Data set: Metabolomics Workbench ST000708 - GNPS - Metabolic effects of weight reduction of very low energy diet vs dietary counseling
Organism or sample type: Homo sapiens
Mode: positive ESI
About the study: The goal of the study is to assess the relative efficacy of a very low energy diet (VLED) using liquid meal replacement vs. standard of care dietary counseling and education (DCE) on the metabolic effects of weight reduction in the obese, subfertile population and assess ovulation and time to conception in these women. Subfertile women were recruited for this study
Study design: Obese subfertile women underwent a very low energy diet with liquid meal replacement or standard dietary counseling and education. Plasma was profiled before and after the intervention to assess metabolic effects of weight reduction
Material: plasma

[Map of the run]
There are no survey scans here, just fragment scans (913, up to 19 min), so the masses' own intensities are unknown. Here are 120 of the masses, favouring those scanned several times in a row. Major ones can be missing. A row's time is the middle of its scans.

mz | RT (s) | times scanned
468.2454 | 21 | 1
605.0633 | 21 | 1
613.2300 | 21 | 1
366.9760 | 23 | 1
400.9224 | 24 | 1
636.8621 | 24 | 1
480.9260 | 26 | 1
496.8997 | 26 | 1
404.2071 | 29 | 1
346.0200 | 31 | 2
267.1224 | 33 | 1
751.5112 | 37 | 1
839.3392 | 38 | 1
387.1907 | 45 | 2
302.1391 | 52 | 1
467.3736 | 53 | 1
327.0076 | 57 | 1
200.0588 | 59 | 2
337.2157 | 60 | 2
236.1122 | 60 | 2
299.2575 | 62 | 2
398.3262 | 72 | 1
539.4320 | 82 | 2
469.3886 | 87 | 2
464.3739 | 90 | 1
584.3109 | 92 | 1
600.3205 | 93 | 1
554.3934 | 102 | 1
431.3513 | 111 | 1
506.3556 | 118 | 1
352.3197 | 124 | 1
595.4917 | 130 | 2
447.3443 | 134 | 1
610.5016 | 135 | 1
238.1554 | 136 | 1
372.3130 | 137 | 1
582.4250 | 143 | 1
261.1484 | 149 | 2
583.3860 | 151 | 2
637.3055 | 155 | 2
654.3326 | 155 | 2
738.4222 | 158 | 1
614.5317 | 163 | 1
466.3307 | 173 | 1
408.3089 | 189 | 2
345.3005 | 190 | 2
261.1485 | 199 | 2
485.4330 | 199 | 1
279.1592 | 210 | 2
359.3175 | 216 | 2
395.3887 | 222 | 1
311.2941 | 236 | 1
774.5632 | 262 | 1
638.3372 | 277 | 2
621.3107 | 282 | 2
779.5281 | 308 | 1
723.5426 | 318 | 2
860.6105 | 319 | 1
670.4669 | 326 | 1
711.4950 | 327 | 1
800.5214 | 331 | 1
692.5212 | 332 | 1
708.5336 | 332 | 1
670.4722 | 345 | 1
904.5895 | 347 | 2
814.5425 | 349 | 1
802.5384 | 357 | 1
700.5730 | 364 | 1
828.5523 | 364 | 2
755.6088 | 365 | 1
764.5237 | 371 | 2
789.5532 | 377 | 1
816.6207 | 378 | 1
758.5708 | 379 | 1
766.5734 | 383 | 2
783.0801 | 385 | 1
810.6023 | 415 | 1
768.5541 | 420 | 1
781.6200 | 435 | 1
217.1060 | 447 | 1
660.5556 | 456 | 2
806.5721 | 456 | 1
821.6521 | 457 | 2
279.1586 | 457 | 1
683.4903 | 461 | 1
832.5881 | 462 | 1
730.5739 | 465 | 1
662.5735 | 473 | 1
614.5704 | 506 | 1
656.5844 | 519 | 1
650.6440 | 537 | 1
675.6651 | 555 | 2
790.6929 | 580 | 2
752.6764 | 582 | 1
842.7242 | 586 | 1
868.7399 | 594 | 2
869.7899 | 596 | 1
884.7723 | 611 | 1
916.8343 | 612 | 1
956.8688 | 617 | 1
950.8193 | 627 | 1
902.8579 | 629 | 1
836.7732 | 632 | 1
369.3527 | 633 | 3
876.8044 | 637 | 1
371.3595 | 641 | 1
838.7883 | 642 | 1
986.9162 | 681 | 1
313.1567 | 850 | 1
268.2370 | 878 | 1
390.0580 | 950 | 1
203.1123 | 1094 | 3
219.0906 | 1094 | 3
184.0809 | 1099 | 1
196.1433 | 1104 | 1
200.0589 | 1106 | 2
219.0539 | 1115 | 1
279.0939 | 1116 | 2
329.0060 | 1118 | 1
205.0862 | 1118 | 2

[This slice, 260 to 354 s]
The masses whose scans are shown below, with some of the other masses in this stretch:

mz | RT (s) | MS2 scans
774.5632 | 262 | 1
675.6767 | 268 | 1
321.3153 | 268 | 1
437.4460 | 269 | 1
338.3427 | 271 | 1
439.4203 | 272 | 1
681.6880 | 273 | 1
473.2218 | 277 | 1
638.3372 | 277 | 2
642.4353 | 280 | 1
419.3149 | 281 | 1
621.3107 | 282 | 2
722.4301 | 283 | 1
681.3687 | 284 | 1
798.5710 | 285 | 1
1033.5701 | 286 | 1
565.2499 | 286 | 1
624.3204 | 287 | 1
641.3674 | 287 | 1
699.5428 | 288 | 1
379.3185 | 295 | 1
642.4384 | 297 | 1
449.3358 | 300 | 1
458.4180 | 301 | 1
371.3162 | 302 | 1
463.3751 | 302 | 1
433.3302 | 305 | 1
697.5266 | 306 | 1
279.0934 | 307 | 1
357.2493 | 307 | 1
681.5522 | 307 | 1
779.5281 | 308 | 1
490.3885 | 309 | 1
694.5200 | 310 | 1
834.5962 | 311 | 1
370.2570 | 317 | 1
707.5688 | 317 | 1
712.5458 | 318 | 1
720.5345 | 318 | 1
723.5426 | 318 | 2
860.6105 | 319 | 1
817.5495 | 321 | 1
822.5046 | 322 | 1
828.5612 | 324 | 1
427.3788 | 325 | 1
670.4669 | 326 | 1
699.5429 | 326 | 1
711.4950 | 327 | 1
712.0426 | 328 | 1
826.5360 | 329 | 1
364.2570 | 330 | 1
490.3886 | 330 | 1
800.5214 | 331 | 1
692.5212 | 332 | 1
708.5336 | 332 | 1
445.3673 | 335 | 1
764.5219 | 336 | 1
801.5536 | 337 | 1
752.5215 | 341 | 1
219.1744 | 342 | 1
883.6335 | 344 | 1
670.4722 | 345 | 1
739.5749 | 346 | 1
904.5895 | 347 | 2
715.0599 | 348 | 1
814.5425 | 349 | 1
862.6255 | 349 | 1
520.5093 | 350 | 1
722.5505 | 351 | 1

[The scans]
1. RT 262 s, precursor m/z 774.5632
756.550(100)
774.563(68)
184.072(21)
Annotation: Probably PC 34:2;O, C42H80NO9P, as [M+H]+. Confidence 0.80.
Peak assignments: 184.072 C5H15NO4P+ | 756.550 C42H79NO8P+ | 774.563 C42H81NO9P+ (precursor)

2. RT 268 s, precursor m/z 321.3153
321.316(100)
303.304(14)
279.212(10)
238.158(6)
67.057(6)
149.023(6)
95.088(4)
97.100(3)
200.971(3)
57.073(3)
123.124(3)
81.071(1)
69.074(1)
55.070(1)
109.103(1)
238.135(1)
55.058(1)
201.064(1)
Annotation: Tentative composition C22H41O+.

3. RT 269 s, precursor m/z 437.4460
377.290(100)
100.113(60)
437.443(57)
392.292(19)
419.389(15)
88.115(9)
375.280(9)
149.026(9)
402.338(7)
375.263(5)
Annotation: Ion formula C28H57N2O+; adduct and structure open. This scan alone may not settle the call.

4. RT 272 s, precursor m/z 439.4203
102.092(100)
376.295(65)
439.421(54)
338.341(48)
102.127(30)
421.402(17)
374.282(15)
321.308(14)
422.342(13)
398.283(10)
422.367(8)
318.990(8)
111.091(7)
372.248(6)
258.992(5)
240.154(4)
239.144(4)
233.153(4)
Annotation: By mass alone: 111.091 C6H11N2+, 102.127 C6H16N+.

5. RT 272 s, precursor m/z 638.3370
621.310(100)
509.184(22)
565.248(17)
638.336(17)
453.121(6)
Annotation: Tentative composition C33H54NO7P2+. Confidence 0.59.
Structure candidates for C33H50O7P2 [M+NH4]+, most likely first: CC(C)(C)c1ccc(OP2OCC3(CO2)COP(=O)(Oc2ccc(C(C)(C)C)cc2C(C)(C)C)OC3)c(C(C)(C)C)c1 0.39 | other 0.61
Peak assignments: 453.121 C21H27O7P2+ | 509.184 C25H35O7P2+ | 565.248 C29H43O7P2+ | 621.310 C33H51O7P2+ | 638.336 C33H54NO7P2+ (precursor)

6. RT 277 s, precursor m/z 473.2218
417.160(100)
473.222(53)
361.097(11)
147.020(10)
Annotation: Formula candidates: C23H39O6P2+, score 0.24. Mass differences fit C4H8 to 417.160.

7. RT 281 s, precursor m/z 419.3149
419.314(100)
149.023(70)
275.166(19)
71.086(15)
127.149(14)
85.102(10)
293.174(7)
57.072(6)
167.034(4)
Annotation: Likely Diisononyl phthalate, CC(C)CCCCCCOC(=O)c1ccccc1C(=O)OCCCCCCC(C)C or a close isomer (C26H42O4, [M+H]+). Confidence 0.88.
Structure candidates for C26H42O4 [M+H]+, most likely first: Diisononyl phthalate, CC(C)CCCCCCOC(=O)c1ccccc1C(=O)OCCCCCCC(C)C 0.44 | Bis(3,5,5-trimethylhexyl) phthalate, CC(CCOC(=O)c1ccccc1C(=O)OCCC(C)CC(C)(C)C)CC(C)(C)C 0.08 | other 0.48
Peak assignments: 71.086 C5H11+ | 85.102 C6H13+ | 127.149 C9H19+ | 149.023 C8H5O3+ | 167.034 C8H7O4+ | 275.166 C17H23O3+ | 293.174 C17H25O4+ | 419.314 C26H43O4+ (precursor)

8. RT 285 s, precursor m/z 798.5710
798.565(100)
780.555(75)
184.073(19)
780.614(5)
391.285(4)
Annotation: Likely formula C44H80NO9P ([M+H]+, ion C44H81NO9P+). Confidence 0.90.
Peak assignments: 184.073 C5H15NO4P+ | 391.285 C24H39O4+ | 780.555 C44H79NO8P+ | 798.565 C44H81NO9P+ (precursor)

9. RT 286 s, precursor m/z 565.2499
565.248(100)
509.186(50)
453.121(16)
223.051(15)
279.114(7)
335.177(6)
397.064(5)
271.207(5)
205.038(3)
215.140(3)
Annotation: Tentative composition C29H43O7P2+. Confidence 0.58.
Peak assignments: 205.038 C4H15O5P2+ | 271.207 C19H27O+ | 453.121 C21H27O7P2+ | 509.186 C25H35O7P2+ | 565.248 C29H43O7P2+ (precursor)

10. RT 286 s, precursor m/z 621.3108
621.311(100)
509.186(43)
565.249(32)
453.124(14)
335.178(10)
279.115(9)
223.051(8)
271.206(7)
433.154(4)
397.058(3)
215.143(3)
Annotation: Likely formula C33H50O7P2 ([M+H]+, ion C33H51O7P2+). Confidence 0.95. Class: Benzene and substituted derivatives.
Peak assignments: 215.143 C15H19O+ | 223.051 C11H12O3P+ | 271.206 C19H27O+ | 397.058 C17H19O7P2+ | 433.154 C19H31O7P2+ | 453.124 C21H27O7P2+ | 509.186 C25H35O7P2+ | 565.249 C29H43O7P2+ | 621.311 C33H51O7P2+ (precursor)

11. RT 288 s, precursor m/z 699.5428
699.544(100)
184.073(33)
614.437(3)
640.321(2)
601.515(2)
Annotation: sphingomyelin; SM 34:3;O2; C39H75N2O6P; [M+H]+. Only the total of carbons and double bonds is known.
Peak assignments: 184.073 C5H15NO4P+ | 699.544 C39H76N2O6P+ (precursor)

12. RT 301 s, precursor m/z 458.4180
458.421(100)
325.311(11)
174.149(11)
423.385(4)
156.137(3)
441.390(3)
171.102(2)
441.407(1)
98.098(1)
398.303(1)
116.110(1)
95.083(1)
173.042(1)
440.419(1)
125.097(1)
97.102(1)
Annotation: Tentative composition C27H56NO4+. Confidence 0.71.
Peak assignments: 97.102 C7H13+ | 125.097 C8H13O+ | 171.102 C9H15O3+ | 174.149 C9H20NO2+ | 325.311 C21H41O2+ | 423.385 C27H51O3+ | 458.421 C27H56NO4+ (precursor)

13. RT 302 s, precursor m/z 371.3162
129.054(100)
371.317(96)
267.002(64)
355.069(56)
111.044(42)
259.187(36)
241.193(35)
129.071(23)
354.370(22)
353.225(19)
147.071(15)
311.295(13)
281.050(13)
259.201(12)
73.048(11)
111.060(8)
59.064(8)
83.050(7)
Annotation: Mass differences fit C2H4O2 to 311.295. By mass alone: 129.071 C10H9+, 83.050 C5H7O+.

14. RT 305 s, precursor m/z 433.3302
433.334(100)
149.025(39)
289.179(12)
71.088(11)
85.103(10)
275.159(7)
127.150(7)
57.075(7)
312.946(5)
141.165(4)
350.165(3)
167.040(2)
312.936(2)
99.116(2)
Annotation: Ion formula C27H45O4+; adduct and structure open. This scan alone may not settle the call.

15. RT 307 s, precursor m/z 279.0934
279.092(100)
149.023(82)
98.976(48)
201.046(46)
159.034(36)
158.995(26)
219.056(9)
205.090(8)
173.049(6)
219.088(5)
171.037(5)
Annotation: Ion formula C18H16OP+; adduct and structure open. Much of the strong signal is not assigned to this ion.

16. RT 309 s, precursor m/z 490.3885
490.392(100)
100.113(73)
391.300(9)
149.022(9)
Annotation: Likely formula C30H51NO4 ([M+H]+, ion C30H52NO4+). Confidence 0.86.
Peak assignments: 100.113 C6H14N+ | 149.022 C8H5O3+ | 391.300 C28H39O+ | 490.392 C30H52NO4+ (precursor)

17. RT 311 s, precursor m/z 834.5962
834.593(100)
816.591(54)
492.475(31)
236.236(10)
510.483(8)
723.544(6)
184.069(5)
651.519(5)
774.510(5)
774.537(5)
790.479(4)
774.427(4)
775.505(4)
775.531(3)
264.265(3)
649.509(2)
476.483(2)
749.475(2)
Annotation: Ion formula C44H84NO13+; adduct and structure open.

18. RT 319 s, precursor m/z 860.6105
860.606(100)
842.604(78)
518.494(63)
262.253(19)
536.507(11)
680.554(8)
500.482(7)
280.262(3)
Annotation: A weak lead: Hex2Cer 34:2;O2, C46H85NO13, [M+H]+. Confidence 0.82.
Peak assignments: 262.253 C18H32N+ | 280.262 C18H34NO+ | 500.482 C34H62NO+ | 518.494 C34H64NO2+ | 536.507 C34H66NO3+ | 680.554 C41H76O7+• | 842.604 C46H84NO12+ | 860.606 C46H86NO13+ (precursor)

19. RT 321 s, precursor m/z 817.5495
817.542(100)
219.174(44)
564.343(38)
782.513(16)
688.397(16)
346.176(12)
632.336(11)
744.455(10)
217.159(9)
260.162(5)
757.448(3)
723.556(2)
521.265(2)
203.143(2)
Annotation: Likely formula C48H69N3O7 ([M+NH4]+, ion C48H73N4O7+). Confidence 0.73. Class: Benzene and substituted derivatives.
Structure candidates for C48H69N3O7 [M+NH4]+, most likely first: CC(C)(C)c1cc(Cn2c(=O)n(Cc3cc(C(C)(C)C)c(O)c(C(C)(C)C)c3)c(=O)n(C(O)c3cc(C(C)(C)C)c(O)c(C(C)(C)C)c3)c2=O)cc(C(C)(C)C)c1O (in silico) 0.12 | CC(C)(C)c1cc(Cn2c(=O)n(Cc3cc(C(C)(C)C)c(O)c(C(C)(C)C)c3)c(=O)n(Cc3cc(C(C)(C)C)c(O)c(C(C)(C)CO)c3)c2=O)cc(C(C)(C)C)c1O (in silico) 0.04 | other 0.84
Peak assignments: 203.143 C14H19O+ | 217.159 C15H21O+ | 219.174 C15H23O+ | 346.176 C18H24N3O4+ | 521.265 C30H37N2O6+ | 564.343 C33H46N3O5+ | 632.336 C36H46N3O7+ | 688.397 C40H54N3O7+ | 744.455 C44H62N3O7+ | 782.513 C48H68N3O6+ | 817.542 C48H73N4O7+ (precursor)

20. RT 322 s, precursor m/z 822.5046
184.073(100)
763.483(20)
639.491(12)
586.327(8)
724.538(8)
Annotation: Elutes with scan 19, and the two masses fit one molecule, C48H69N3O7, as [M+NH4]+ there and [M+Na]+ here. From this scan alone: phosphatidylcholine; PC 40:12; C48H72NO8P; [M+H]+.
Peak assignments: 184.073 C5H15NO4P+ | 586.327 C33H49NO6P+ | 639.491 C41H68O3P+

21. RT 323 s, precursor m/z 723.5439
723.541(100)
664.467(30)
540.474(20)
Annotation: Likely formula C39H77N2O6P ([M+Na]+, ion C39H77N2NaO6P+). Confidence 0.97. Class: Sphingolipids.
Peak assignments: 664.467 C36H68NNaO6P+ | 723.541 C39H77N2NaO6P+ (precursor)

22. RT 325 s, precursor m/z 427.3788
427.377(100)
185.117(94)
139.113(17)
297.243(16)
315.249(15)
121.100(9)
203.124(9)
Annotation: Likely formula C26H50O4 ([M+H]+, ion C26H51O4+). Confidence 0.99. Class: Fatty Acyls.
Peak assignments: 121.100 C9H13+ | 185.117 C10H17O3+ | 297.243 C18H33O3+ | 427.377 C26H51O4+ (precursor)

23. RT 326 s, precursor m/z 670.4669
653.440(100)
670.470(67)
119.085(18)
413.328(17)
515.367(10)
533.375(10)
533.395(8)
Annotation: Likely formula C40H60O7 ([M+NH4]+, ion C40H64NO7+). Confidence 0.78.
Peak assignments: 119.085 C9H11+ | 413.328 C24H45O5+ | 533.395 C36H53O3+ | 653.440 C40H61O7+ | 670.470 C40H64NO7+ (precursor)

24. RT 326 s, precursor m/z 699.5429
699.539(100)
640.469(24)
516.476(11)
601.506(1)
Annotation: Likely formula C37H77N2O6P ([M+Na]+, ion C37H77N2NaO6P+). Confidence 0.96.
Peak assignments: 640.469 C34H68NNaO6P+ | 699.539 C37H77N2NaO6P+ (precursor)

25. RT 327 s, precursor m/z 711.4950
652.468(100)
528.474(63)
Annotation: Tentative composition C42H67N2O7+. Another ion of the same compound would help confirm this. Confidence 0.80.
Peak assignments: 652.468 C41H64O6+•

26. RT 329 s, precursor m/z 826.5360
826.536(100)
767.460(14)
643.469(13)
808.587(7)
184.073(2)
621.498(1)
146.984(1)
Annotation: Likely formula C46H78NO8P ([M+Na]+, ion C46H78NNaO8P+). Confidence 0.98. Class: Glycerophospholipids.
Peak assignments: 146.984 C4H4O4P+ | 767.460 C43H69NaO8P+ | 826.536 C46H78NNaO8P+ (precursor)

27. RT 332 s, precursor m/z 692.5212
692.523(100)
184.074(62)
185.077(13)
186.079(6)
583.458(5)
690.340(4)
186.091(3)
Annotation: [M+H]+ of PC 29:0, C37H74NO8P (rule-based lipid annotation). Only the total of carbons and double bonds is known.
Peak assignments: 184.074 C5H15NO4P+ | 186.091 C12H12NO+ | 692.523 C37H75NO8P+ (precursor)

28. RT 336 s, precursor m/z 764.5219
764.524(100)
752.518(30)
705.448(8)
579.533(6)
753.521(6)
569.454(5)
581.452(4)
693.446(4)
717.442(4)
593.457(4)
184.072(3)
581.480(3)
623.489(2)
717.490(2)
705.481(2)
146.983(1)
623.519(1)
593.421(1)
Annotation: Likely formula C41H76NO8P ([M+Na]+, ion C41H76NNaO8P+). Confidence 0.94.
Peak assignments: 146.983 C4H4O4P+ | 693.446 C37H67NaO8P+ | 705.448 C38H67NaO8P+ | 764.524 C41H76NNaO8P+ (precursor)

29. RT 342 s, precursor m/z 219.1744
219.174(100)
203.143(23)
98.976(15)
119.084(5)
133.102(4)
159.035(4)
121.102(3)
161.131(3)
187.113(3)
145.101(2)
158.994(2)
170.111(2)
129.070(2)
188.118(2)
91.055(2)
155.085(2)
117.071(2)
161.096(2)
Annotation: Ion formula C15H23O+; adduct and structure open. Confidence 1.00.
Peak assignments: 91.055 C7H7+ | 119.084 C9H11+ | 121.102 C9H13+ | 133.102 C10H13+ | 145.101 C11H13+ | 161.096 C11H13O+ | 203.143 C14H19O+ | 219.174 C15H23O+ (precursor)

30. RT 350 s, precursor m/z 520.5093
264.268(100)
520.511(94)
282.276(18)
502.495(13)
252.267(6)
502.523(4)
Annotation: Ion formula C34H66NO2+; adduct and structure open. Confidence 1.00. Class: Sphingolipids.
Peak assignments: 264.268 C18H34N+ | 502.495 C34H64NO+ | 520.511 C34H66NO2+ (precursor)

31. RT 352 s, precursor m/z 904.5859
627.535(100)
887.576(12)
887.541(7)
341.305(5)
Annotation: Likely formula C47H83O13P ([M+NH4]+, ion C47H87NO13P+). Confidence 0.96.
Peak assignments: 341.305 C21H41O3+ | 627.535 C41H71O4+

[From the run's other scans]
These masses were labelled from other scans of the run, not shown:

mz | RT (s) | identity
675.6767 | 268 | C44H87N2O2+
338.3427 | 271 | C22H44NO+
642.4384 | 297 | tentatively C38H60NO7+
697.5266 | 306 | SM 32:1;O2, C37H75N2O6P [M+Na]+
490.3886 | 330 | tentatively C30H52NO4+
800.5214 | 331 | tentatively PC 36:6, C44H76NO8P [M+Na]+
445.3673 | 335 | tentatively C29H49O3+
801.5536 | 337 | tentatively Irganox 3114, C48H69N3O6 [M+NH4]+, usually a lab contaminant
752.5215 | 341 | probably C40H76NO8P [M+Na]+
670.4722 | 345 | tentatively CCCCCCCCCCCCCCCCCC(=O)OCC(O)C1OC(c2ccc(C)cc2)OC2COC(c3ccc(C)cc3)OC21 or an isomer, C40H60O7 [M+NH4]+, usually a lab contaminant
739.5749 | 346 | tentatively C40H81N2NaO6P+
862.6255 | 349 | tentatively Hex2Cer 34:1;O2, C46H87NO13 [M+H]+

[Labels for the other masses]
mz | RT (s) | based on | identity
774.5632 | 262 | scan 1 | likely PC 34:2;O, C42H80NO9P [M+H]+
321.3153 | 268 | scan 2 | tentatively C22H41O+
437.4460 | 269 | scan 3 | probably C28H57N2O+
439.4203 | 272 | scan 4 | unknown
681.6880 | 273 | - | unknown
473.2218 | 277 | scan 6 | unknown
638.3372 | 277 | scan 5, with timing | probably [M+NH4]+ of the molecule that gives 621.3107 (C33H50O7P2)
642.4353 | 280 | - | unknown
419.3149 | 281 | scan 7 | likely Diisononyl phthalate or an isomer, C26H42O4 [M+H]+, usually a lab contaminant
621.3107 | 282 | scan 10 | probably C33H50O7P2 [M+H]+
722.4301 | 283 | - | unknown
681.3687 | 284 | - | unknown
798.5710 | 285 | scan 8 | probably C44H80NO9P [M+H]+
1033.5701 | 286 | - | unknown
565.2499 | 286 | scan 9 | tentatively C29H43O7P2+
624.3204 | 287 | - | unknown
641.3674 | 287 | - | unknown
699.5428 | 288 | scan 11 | SM 34:3;O2, C39H75N2O6P [M+H]+
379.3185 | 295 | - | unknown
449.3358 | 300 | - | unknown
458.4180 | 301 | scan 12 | tentatively C27H56NO4+
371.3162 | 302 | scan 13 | unknown
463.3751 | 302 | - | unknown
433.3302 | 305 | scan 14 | probably C27H45O4+
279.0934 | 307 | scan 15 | probably C18H16OP+ (the spectrum may be mixed)
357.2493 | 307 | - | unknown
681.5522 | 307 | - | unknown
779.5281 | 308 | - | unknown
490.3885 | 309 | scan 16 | probably C30H51NO4 [M+H]+
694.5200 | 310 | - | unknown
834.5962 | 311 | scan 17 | probably C44H84NO13+
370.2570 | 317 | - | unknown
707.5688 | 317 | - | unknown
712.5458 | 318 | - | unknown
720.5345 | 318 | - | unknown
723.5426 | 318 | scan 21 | probably C39H77N2O6P [M+Na]+
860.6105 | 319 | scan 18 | tentatively Hex2Cer 34:2;O2, C46H85NO13 [M+H]+
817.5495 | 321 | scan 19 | probably C48H69N3O7 [M+NH4]+
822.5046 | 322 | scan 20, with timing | PC 40:12, C48H72NO8P [M+H]+, though it may just be [M+Na]+ of the molecule that gives 817.5495 (C48H69N3O7)
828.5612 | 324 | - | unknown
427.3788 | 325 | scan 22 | probably C26H50O4 [M+H]+
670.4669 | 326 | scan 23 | probably C40H60O7 [M+NH4]+
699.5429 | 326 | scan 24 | probably C37H77N2O6P [M+Na]+
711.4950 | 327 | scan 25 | tentatively C42H67N2O7+
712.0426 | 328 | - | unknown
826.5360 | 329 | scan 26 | probably C46H78NO8P [M+Na]+
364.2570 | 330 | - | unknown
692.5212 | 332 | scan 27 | PC 29:0, C37H74NO8P [M+H]+
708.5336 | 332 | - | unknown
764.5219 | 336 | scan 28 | probably C41H76NO8P [M+Na]+
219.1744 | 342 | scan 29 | C15H23O+
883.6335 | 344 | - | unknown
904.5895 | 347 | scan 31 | probably C47H83O13P [M+NH4]+
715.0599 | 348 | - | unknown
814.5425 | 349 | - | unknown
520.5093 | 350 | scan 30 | C34H66NO2+
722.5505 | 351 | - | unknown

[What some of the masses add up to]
- At 282 s, 2 masses probably come from one molecule, C33H50O7P2: 621.3107 [M+H]+ and 638.3372 [M+NH4]+.